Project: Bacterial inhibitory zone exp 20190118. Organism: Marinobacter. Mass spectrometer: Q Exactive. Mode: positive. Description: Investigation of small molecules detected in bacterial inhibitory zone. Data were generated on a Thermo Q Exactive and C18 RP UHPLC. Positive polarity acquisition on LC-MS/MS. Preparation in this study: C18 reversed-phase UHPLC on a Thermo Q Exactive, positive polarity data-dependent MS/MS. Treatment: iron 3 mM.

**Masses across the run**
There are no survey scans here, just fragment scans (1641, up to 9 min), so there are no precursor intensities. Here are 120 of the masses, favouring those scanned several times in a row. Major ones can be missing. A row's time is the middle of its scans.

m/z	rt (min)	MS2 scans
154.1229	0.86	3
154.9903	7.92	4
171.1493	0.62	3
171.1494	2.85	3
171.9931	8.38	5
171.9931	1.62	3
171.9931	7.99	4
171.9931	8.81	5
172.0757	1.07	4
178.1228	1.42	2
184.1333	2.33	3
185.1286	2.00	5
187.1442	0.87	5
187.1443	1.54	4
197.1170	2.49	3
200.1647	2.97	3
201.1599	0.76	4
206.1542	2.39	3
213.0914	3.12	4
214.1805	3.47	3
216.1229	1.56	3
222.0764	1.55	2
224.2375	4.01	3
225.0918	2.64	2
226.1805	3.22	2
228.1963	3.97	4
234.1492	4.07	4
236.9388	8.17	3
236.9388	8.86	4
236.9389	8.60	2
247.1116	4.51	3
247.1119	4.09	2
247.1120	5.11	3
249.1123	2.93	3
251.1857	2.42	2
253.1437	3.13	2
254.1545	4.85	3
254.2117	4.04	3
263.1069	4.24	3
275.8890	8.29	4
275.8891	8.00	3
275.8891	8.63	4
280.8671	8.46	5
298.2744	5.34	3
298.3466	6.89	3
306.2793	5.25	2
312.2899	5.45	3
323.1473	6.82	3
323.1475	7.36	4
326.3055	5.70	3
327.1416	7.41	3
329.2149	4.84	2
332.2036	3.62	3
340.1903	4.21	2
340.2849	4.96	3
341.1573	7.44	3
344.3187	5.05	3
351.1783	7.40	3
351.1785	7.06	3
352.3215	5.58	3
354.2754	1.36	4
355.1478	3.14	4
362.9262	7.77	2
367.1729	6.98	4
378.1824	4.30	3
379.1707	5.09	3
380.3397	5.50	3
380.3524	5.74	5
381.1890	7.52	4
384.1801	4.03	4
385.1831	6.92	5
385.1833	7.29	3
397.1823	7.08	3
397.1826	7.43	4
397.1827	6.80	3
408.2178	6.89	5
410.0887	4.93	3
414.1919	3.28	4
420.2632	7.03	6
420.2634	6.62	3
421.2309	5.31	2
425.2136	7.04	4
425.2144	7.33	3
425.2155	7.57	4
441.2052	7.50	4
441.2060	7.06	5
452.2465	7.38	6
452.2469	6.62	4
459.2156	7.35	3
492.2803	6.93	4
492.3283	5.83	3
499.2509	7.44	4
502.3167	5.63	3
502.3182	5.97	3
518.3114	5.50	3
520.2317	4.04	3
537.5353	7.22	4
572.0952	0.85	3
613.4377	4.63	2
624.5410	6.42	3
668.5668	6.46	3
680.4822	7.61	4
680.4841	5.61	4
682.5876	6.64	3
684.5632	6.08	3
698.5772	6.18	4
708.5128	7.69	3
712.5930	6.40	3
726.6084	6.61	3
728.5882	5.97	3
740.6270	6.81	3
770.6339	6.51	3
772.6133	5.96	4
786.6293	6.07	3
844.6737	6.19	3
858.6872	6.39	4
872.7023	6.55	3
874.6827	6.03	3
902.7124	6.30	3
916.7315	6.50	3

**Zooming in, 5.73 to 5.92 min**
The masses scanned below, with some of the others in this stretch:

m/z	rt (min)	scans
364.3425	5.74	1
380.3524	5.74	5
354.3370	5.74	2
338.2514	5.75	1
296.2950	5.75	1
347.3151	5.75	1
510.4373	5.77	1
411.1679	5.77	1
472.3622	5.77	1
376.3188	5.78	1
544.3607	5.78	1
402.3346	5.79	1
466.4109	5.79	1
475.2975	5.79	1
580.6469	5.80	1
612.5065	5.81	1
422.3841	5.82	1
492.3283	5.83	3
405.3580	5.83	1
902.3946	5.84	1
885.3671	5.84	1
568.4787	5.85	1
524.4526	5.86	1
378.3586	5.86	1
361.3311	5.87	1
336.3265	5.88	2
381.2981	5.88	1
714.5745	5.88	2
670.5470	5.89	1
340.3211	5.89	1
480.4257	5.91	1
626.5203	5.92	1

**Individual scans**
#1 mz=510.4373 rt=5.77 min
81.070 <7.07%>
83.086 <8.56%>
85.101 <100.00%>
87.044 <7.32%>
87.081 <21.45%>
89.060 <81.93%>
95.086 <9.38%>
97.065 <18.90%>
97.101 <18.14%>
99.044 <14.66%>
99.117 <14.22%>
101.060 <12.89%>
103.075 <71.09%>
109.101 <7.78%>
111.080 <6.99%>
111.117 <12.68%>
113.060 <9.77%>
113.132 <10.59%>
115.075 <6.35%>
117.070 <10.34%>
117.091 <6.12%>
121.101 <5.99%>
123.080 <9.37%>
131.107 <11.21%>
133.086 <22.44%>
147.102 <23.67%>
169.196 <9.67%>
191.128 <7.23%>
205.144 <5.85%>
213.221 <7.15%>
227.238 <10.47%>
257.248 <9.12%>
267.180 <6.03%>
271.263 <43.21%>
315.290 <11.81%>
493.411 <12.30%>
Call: Likely formula C27H56O7 ([M+NH4]+, ion C27H60NO7+).
Assigned peaks: 493.411: C27H57O7+ (loss of NH3); 271.263: C17H35O2+; 267.180: C12H27O6+; 257.248: C16H33O2+; 227.238: C15H31O+; 213.221: C14H29O+; 205.144: C10H21O4+; 191.128: C9H19O4+; 169.196: C12H25+; 147.102: C7H15O3+; 131.107: C7H15O2+; 121.101: C9H13+; 117.091: C6H13O2+; 117.070: C9H9+; 115.075: C6H11O2+; 113.132: C8H17+; 113.060: C6H9O2+; 111.117: C8H15+; 111.080: C7H11O+; 109.101: C8H13+; 103.075: C5H11O2+; 101.060: C5H9O2+; 99.117: C7H15+; 99.044: C5H7O2+; 97.101: C7H13+; 97.065: C6H9O+; 95.086: C7H11+; 87.081: C5H11O+; 87.044: C4H7O2+; 85.101: C6H13+; 83.086: C6H11+; 81.070: C6H9+

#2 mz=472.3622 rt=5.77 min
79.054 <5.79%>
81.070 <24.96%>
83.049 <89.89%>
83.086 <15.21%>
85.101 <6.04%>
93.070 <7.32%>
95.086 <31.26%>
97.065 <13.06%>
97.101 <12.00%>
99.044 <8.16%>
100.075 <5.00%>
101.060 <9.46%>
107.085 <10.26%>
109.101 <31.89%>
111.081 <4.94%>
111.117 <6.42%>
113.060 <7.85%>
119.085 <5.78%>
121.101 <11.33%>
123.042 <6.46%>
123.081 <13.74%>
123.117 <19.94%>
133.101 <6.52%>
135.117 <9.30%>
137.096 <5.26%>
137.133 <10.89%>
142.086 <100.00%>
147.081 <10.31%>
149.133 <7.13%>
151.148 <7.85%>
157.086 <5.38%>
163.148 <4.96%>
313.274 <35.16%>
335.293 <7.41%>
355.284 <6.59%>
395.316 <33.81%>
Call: By mass alone: 157.086 C8H13O3+, 151.148 C11H19+, 149.133 C11H17+, 142.086 C7H12NO2+, 137.133 C10H17+, 135.117 C10H15+, 133.101 C10H13+, 123.117 C9H15+, 121.101 C9H13+, 119.085 C9H11+, 113.060 C6H9O2+, 111.117 C8H15+, 109.101 C8H13+, 107.085 C8H11+, 99.044 C5H7O2+, 97.101 C7H13+, 97.065 C6H9O+, 95.086 C7H11+, 93.070 C7H9+, 85.101 C6H13+, 83.086 C6H11+, 83.049 C5H7O+, 81.070 C6H9+, 79.054 C6H7+. Ranked ion formulas (unconfirmed): C26H50NO6+, score 0.48.

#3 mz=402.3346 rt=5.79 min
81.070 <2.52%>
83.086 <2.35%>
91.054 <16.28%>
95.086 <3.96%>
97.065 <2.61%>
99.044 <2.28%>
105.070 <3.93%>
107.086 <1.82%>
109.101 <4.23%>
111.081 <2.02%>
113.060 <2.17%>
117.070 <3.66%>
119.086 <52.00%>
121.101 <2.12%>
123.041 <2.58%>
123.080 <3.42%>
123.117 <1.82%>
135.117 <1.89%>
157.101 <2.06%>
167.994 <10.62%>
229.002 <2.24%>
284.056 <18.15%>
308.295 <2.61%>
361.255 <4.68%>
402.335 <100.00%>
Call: The ion is C24H45NNaO2+. Another ion of the same compound would help confirm this.
Assigned peaks: 402.335: C24H45NNaO2+ (precursor); 308.295: C20H38NO+ (loss of C4H7NaO); 123.041: C5H8NaO2+; 121.101: C9H13+; 119.086: C9H11+; 117.070: C9H9+; 113.060: C6H9O2+; 109.101: C8H13+; 105.070: C8H9+; 99.044: C5H7O2+; 97.065: C6H9O+; 95.086: C7H11+; 91.054: C7H7+; 83.086: C6H11+; 81.070: C6H9+

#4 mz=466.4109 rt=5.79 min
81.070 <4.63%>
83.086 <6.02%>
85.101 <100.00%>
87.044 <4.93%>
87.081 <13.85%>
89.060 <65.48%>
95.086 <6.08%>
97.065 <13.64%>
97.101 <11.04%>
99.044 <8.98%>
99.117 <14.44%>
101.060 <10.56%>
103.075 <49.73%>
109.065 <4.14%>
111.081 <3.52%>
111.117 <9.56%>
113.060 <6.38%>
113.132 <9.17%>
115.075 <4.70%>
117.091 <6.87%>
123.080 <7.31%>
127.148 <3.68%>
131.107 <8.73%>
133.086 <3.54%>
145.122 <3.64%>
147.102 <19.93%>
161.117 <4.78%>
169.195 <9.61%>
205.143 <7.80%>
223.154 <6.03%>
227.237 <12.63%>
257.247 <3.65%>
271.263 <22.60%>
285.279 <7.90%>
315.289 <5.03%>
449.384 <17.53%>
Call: Likely formula C25H52O6 ([M+NH4]+, ion C25H56NO6+).
Assigned peaks: 449.384: C25H53O6+ (loss of NH3); 227.237: C15H31O+; 223.154: C10H23O5+; 205.143: C10H21O4+; 169.195: C12H25+; 161.117: C8H17O3+; 147.102: C7H15O3+; 131.107: C7H15O2+; 117.091: C6H13O2+; 115.075: C6H11O2+; 113.132: C8H17+; 113.060: C6H9O2+; 111.117: C8H15+; 109.065: C7H9O+; 103.075: C5H11O2+; 101.060: C5H9O2+; 99.117: C7H15+; 99.044: C5H7O2+; 97.101: C7H13+; 97.065: C6H9O+; 95.086: C7H11+; 87.081: C5H11O+; 87.044: C4H7O2+; 85.101: C6H13+; 83.086: C6H11+; 81.070: C6H9+
Chance of each structure for C25H52O6 [M+NH4]+: CCCCCCCCCCCCOCC(C)OCC(C)OCC(C)OCCOCCO 0.14; something else 0.86

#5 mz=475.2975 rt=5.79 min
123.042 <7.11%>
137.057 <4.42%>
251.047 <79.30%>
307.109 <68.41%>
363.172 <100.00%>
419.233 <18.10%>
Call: [M+H]+ of C28H43O4P; best candidate, uncertain: bis(2,4-ditert-butylphenyl) hydrogen phosphate, CC(C)(C)c1ccc(OP(=O)(O)Oc2ccc(C(C)(C)C)cc2C(C)(C)C)c(C(C)(C)C)c1. Likely class: Organic phosphoric acids and derivatives.
Assigned peaks: 419.233: C24H36O4P+ (loss of C4H8); 363.172: C20H28O4P+; 307.109: C16H20O4P+; 251.047: C12H12O4P+
Chance of each structure for C28H43O4P [M+H]+: bis(2,4-ditert-butylphenyl) hydrogen phosphate, CC(C)(C)c1ccc(OP(=O)(O)Oc2ccc(C(C)(C)C)cc2C(C)(C)C)c(C(C)(C)C)c1 0.59; something else 0.41

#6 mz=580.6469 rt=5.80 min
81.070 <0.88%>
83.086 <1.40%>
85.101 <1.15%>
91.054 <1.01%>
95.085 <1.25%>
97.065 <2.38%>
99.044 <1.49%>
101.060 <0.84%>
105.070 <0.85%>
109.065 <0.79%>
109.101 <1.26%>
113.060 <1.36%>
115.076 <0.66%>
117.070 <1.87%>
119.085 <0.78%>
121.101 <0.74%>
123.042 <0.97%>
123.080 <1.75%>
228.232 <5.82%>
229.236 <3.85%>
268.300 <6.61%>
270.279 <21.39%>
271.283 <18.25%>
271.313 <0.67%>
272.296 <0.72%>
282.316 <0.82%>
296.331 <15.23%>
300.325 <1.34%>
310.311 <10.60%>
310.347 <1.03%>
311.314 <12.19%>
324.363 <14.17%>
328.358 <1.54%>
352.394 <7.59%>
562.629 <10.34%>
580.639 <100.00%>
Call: By mass alone: 117.070 C9H9+, 113.060 C6H9O2+, 109.101 C8H13+, 99.044 C5H7O2+, 97.065 C6H9O+, 95.085 C7H11+, 85.101 C6H13+, 83.086 C6H11+.

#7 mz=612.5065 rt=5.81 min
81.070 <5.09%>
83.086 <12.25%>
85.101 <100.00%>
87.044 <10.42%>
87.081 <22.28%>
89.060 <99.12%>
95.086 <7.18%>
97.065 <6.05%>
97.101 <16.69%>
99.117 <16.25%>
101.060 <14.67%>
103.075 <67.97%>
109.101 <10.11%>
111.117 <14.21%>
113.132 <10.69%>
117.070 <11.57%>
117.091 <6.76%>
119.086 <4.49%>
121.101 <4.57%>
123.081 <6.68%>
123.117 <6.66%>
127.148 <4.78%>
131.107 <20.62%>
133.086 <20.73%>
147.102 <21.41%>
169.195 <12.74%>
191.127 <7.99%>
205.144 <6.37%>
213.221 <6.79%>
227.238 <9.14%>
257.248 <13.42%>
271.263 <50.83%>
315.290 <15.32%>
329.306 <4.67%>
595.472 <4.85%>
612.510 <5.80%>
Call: Best ion formula, uncertain: C32H70NO9+.
Assigned peaks: 612.510: C32H70NO9+ (precursor); 329.306: C20H41O3+; 315.290: C19H39O3+; 271.263: C17H35O2+; 257.248: C16H33O2+; 227.238: C15H31O+; 213.221: C14H29O+; 205.144: C10H21O4+; 191.127: C9H19O4+; 169.195: C12H25+; 147.102: C7H15O3+; 131.107: C7H15O2+; 127.148: C9H19+; 123.117: C9H15+; 121.101: C9H13+; 119.086: C9H11+; 117.091: C6H13O2+; 117.070: C9H9+; 113.132: C8H17+; 111.117: C8H15+; 109.101: C8H13+; 103.075: C5H11O2+; 101.060: C5H9O2+; 99.117: C7H15+; 97.101: C7H13+; 97.065: C6H9O+; 95.086: C7H11+; 87.081: C5H11O+; 87.044: C4H7O2+; 85.101: C6H13+; 83.086: C6H11+; 81.070: C6H9+
Chance of each structure for C32H66O9 [M+NH4]+: CCCCCCCCCCCCOCC(C)OCC(C)OCC(C)OCC(C)OCCOCCOCCOCCO 0.10; something else 0.90

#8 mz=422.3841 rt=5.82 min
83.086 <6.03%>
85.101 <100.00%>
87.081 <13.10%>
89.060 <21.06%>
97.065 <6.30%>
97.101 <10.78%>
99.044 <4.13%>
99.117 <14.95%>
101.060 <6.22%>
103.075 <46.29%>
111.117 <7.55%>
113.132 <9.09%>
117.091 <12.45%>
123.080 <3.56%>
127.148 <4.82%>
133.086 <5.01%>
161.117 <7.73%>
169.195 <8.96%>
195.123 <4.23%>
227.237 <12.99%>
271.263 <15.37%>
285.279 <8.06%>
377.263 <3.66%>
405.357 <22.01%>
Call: Likely formula C23H48O5 ([M+NH4]+, ion C23H52NO5+). Likely class: Organooxygen compounds.
Assigned peaks: 405.357: C23H49O5+ (loss of NH3); 227.237: C15H31O+; 195.123: C8H19O5+; 169.195: C12H25+; 161.117: C8H17O3+; 127.148: C9H19+; 117.091: C6H13O2+; 113.132: C8H17+; 111.117: C8H15+; 103.075: C5H11O2+; 101.060: C5H9O2+; 99.117: C7H15+; 99.044: C5H7O2+; 97.101: C7H13+; 97.065: C6H9O+; 87.081: C5H11O+; 85.101: C6H13+; 83.086: C6H11+
Chance of each structure for C23H48O5 [M+NH4]+: CCCCCCCCCCCCOCCOCC(C)OCC(C)OCC(C)O (in silico) 0.17; something else 0.83

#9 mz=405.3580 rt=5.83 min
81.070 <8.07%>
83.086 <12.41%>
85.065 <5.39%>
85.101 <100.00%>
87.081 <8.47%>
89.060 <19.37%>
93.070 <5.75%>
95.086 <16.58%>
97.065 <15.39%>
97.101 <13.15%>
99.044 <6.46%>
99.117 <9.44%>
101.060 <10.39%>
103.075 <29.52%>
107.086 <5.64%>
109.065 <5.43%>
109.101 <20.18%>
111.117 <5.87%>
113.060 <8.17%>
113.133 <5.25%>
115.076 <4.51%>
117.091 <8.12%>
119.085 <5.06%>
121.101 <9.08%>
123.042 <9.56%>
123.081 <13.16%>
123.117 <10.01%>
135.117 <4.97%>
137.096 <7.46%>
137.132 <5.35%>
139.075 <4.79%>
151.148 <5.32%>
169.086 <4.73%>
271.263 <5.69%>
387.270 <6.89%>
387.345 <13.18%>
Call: Comes out with scan 8, and together they fit one molecule, C23H48O5, as [M+NH4]+ there and [M+H]+ here. That would make the ion C23H49O5+.
Assigned peaks: 271.263: C17H35O2+; 151.148: C11H19+; 139.075: C8H11O2+; 137.132: C10H17+; 137.096: C9H13O+; 135.117: C10H15+; 123.117: C9H15+; 121.101: C9H13+; 119.085: C9H11+; 117.091: C6H13O2+; 115.076: C6H11O2+; 113.133: C8H17+; 113.060: C6H9O2+; 111.117: C8H15+; 109.101: C8H13+; 109.065: C7H9O+; 107.086: C8H11+; 103.075: C5H11O2+; 101.060: C5H9O2+; 99.117: C7H15+; 99.044: C5H7O2+; 97.101: C7H13+; 97.065: C6H9O+; 95.086: C7H11+; 93.070: C7H9+; 87.081: C5H11O+; 85.101: C6H13+; 85.065: C5H9O+; 83.086: C6H11+; 81.070: C6H9+

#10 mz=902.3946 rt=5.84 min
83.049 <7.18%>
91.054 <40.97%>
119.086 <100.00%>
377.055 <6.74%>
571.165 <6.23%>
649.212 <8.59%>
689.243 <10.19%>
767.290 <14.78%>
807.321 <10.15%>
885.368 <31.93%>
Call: [M+NH4]+ of C53H58O8P2, probably CC(C)(c1ccccc1)c1ccc(OP2(=O)OCC3(CO2)COP(=O)(Oc2ccc(C(C)(C)c4ccccc4)cc2C(C)(C)c2ccccc2)OC3)c(C(C)(C)c2ccccc2)c1.
Assigned peaks: 885.368: C53H59O8P2+ (loss of NH3); 807.321: C47H53O8P2+ (loss of C6H9N); 767.290: C44H49O8P2+; 689.243: C38H43O8P2+; 571.165: C29H33O8P2+; 377.055: C14H19O8P2+; 119.086: C9H11+; 91.054: C7H7+; 83.049: C5H7O+

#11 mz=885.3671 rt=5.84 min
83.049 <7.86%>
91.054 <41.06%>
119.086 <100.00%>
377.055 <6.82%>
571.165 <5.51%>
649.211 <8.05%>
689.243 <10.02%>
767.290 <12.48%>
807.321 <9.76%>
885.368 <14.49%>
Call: Appears at about the same time as scan 10, and the two masses fit one molecule, C53H58O8P2, as [M+NH4]+ there and [M+H]+ here. Going by this scan only: By mass alone: 119.086 C9H11+, 91.054 C7H7+, 83.049 C5H7O+.

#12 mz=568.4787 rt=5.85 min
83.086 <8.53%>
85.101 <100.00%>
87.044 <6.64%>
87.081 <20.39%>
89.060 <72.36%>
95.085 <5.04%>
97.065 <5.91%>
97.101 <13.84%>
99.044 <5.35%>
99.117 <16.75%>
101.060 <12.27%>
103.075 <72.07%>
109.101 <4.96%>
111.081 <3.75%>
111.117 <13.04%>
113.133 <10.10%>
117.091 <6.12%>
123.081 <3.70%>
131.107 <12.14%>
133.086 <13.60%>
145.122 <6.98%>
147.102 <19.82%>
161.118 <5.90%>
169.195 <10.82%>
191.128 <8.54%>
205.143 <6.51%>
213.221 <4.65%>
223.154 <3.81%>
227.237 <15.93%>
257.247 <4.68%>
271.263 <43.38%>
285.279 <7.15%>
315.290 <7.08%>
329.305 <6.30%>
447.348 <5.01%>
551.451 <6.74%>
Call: [M+NH4]+ of C30H62O8; a weak lead is CCCCCCCCCCCCCCOCC(C)OCC(C)OCCOCCOCCOCCOCCO or something close to it. Likely class: Organooxygen compounds.
Assigned peaks: 551.451: C30H63O8+ (loss of NH3); 285.279: C18H37O2+; 271.263: C17H35O2+; 257.247: C16H33O2+; 227.237: C15H31O+; 213.221: C14H29O+; 205.143: C10H21O4+; 191.128: C9H19O4+; 169.195: C12H25+; 161.118: C8H17O3+; 147.102: C7H15O3+; 145.122: C8H17O2+; 131.107: C7H15O2+; 117.091: C6H13O2+; 113.133: C8H17+; 111.117: C8H15+; 109.101: C8H13+; 103.075: C5H11O2+; 101.060: C5H9O2+; 99.117: C7H15+; 99.044: C5H7O2+; 97.101: C7H13+; 97.065: C6H9O+; 95.085: C7H11+; 87.081: C5H11O+; 87.044: C4H7O2+; 85.101: C6H13+; 83.086: C6H11+

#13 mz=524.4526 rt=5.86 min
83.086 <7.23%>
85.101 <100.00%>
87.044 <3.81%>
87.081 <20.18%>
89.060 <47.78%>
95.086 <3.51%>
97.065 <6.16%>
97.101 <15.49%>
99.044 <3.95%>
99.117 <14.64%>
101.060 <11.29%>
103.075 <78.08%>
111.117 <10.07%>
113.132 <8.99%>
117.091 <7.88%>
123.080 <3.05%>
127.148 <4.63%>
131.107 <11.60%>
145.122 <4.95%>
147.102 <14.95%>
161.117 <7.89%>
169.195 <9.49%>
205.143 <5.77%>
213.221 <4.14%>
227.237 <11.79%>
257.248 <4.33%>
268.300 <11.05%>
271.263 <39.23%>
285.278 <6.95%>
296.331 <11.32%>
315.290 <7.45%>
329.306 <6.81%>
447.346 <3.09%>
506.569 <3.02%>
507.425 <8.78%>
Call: [M+NH4]+ of C28H58O7; a weak lead is CCCCCCCCCCCCOCC(C)OCC(C)OCC(C)OCC(C)OCCOCCO or something close to it. Likely class: Organooxygen compounds.
Assigned peaks: 507.425: C28H59O7+ (loss of NH3); 285.278: C18H37O2+; 271.263: C17H35O2+; 268.300: C18H38N+; 257.248: C16H33O2+; 227.237: C15H31O+; 213.221: C14H29O+; 205.143: C10H21O4+; 169.195: C12H25+; 161.117: C8H17O3+; 147.102: C7H15O3+; 145.122: C8H17O2+; 131.107: C7H15O2+; 127.148: C9H19+; 117.091: C6H13O2+; 113.132: C8H17+; 111.117: C8H15+; 103.075: C5H11O2+; 101.060: C5H9O2+; 99.117: C7H15+; 97.101: C7H13+; 97.065: C6H9O+; 87.081: C5H11O+; 85.101: C6H13+; 83.086: C6H11+
Chance of each structure for C28H58O7 [M+NH4]+: CCCCCCCCCCCCOCC(C)OCC(C)OCC(C)OCC(C)OCCOCCO 0.27; something else 0.73

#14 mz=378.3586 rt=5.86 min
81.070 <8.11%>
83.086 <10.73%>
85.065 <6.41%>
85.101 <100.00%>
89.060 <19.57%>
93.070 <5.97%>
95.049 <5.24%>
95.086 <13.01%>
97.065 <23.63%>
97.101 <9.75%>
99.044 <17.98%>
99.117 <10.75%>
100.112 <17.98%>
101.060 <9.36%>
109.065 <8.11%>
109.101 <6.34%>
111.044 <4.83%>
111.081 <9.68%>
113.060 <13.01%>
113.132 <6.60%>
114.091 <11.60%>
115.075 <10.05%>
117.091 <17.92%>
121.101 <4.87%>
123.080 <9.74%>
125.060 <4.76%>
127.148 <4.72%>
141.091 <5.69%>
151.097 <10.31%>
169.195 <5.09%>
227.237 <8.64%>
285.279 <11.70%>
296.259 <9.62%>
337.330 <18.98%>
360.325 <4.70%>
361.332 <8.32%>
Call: Likely formula C21H44O4 ([M+NH4]+, ion C21H48NO4+). A better scan would help confirm this.
Assigned peaks: 361.332: C21H45O4+ (loss of NH3); 285.279: C18H37O2+; 169.195: C12H25+; 151.097: C6H15O4+; 141.091: C8H13O2+; 127.148: C9H19+; 121.101: C9H13+; 117.091: C6H13O2+; 115.075: C6H11O2+; 113.132: C8H17+; 113.060: C6H9O2+; 111.081: C7H11O+; 109.101: C8H13+; 109.065: C7H9O+; 101.060: C5H9O2+; 99.117: C7H15+; 99.044: C5H7O2+; 97.101: C7H13+; 97.065: C6H9O+; 95.086: C7H11+; 95.049: C6H7O+; 93.070: C7H9+; 85.101: C6H13+; 85.065: C5H9O+; 83.086: C6H11+; 81.070: C6H9+
Chance of each structure for C21H44O4 [M+NH4]+: 1-[1-(1-dodecoxypropan-2-yloxy)propan-2-yloxy]propan-2-ol, CCCCCCCCCCCCOCC(C)OCC(C)OCC(C)O 0.45; 2-[2-(2-pentadecoxyethoxy)ethoxy]ethanol, CCCCCCCCCCCCCCCOCCOCCOCCO 0.04; 2-[2-(2-dodecoxypropoxy)propoxy]propan-1-ol, CCCCCCCCCCCCOC(C)COC(C)COC(C)CO 0.03; something else 0.48

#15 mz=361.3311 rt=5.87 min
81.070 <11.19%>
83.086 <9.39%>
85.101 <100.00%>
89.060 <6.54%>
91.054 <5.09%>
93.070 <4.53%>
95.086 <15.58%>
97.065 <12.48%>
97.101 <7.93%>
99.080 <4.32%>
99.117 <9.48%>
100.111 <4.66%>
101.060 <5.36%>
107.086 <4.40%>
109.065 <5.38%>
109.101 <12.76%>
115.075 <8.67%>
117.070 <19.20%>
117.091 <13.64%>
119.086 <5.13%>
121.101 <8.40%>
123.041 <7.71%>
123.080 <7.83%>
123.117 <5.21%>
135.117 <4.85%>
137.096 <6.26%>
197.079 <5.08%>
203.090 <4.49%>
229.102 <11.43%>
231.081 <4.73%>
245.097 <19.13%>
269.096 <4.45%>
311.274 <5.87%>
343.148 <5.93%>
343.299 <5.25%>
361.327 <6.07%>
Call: Appears at about the same time as scan 14, and together they fit one molecule, C21H44O4, as [M+NH4]+ there and [M+H]+ here. That would make the ion C21H45O4+.
Assigned peaks: 137.096: C9H13O+; 135.117: C10H15+; 123.117: C9H15+; 121.101: C9H13+; 119.086: C9H11+; 117.091: C6H13O2+; 115.075: C6H11O2+; 109.101: C8H13+; 109.065: C7H9O+; 107.086: C8H11+; 101.060: C5H9O2+; 99.117: C7H15+; 99.080: C6H11O+; 97.101: C7H13+; 97.065: C6H9O+; 95.086: C7H11+; 93.070: C7H9+; 91.054: C7H7+; 85.101: C6H13+; 83.086: C6H11+; 81.070: C6H9+

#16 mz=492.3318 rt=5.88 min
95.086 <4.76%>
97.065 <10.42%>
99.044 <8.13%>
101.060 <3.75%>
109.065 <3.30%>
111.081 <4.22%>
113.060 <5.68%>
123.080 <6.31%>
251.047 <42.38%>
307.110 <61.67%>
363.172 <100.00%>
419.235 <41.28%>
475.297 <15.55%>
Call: By mass alone: 113.060 C6H9O2+, 99.044 C5H7O2+, 97.065 C6H9O+.

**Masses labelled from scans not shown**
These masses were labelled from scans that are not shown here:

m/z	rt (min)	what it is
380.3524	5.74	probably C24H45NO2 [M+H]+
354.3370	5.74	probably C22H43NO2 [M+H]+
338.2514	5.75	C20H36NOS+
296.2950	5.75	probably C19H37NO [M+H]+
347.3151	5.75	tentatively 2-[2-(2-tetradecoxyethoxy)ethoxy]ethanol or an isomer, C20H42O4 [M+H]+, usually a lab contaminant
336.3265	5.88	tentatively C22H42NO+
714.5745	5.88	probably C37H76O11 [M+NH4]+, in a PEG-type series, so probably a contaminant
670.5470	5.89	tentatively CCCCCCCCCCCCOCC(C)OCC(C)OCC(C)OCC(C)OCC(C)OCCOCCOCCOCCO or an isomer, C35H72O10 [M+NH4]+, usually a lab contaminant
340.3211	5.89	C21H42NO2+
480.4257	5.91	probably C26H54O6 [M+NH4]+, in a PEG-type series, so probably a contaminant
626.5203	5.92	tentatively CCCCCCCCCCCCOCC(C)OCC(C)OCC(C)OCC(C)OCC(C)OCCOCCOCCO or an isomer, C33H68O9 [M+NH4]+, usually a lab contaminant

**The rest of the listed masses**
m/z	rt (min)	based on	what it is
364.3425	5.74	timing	probably [M+NH4]+ of the molecule that gives 347.3151 (tentatively 2-[2-(2-tetradecoxyethoxy)ethoxy]ethanol or an isomer), usually a lab contaminant
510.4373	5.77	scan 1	probably C27H56O7 [M+NH4]+
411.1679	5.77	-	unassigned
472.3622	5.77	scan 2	unassigned
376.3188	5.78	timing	probably [M+Na]+ of the molecule that gives 354.3370 (C22H43NO2)
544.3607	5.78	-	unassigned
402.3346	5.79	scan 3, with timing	probably [M+Na]+ of the molecule that gives 380.3524 (C24H45NO2)
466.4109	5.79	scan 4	probably C25H52O6 [M+NH4]+
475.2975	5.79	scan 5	tentatively bis(2,4-ditert-butylphenyl) hydrogen phosphate, C28H43O4P [M+H]+, usually a lab contaminant
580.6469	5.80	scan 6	unassigned
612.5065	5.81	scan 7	tentatively C32H70NO9+, in a PEG-type series, so probably a contaminant
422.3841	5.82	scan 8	probably C23H48O5 [M+NH4]+
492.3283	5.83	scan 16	unassigned
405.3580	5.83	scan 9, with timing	probably [M+H]+ of the molecule that gives 422.3841 (C23H48O5)
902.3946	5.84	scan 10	likely CC(C)(c1ccccc1)c1ccc(OP2(=O)OCC3(CO2)COP(=O)(Oc2ccc(C(C)(C)c4ccccc4)cc2C(C)(C)c2ccccc2)OC3)c(C(C)(C)c2ccccc2)c1, C53H58O8P2 [M+NH4]+, usually a lab contaminant
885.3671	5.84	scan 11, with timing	probably [M+H]+ of the molecule that gives 902.3946 (C53H58O8P2), usually a lab contaminant
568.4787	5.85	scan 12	tentatively CCCCCCCCCCCCCCOCC(C)OCC(C)OCCOCCOCCOCCOCCO or an isomer, C30H62O8 [M+NH4]+, usually a lab contaminant
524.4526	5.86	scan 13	tentatively CCCCCCCCCCCCOCC(C)OCC(C)OCC(C)OCC(C)OCCOCCO or an isomer, C28H58O7 [M+NH4]+, usually a lab contaminant
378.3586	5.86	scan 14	probably C21H44O4 [M+NH4]+
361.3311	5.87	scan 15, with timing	probably [M+H]+ of the molecule that gives 378.3586 (C21H44O4)
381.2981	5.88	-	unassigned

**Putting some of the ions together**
- At 5.74 min, 2 masses probably come from one molecule, C24H45NO2: 380.3524 [M+H]+ and 402.3346 [M+Na]+.
- At 5.74 min, 2 masses probably come from one molecule, C22H43NO2: 354.3370 [M+H]+ and 376.3188 [M+Na]+.
- At 5.75 min, 2 masses probably come from one molecule, tentatively 2-[2-(2-tetradecoxyethoxy)ethoxy]ethanol or an isomer (C20H42O4), usually a lab contaminant: 347.3151 [M+H]+ and 364.3425 [M+NH4]+.
- At 5.82 min, 2 masses probably come from one molecule, C23H48O5: 422.3841 [M+NH4]+ and 405.3580 [M+H]+.
- At 5.84 min, 2 masses probably come from one molecule, likely CC(C)(c1ccccc1)c1ccc(OP2(=O)OCC3(CO2)COP(=O)(Oc2ccc(C(C)(C)c4ccccc4)cc2C(C)(C)c2ccccc2)OC3)c(C(C)(C)c2ccccc2)c1 (C53H58O8P2), usually a lab contaminant: 902.3946 [M+NH4]+ and 885.3671 [M+H]+.
- At 5.86 min, 2 masses probably come from one molecule, C21H44O4: 378.3586 [M+NH4]+ and 361.3311 [M+H]+.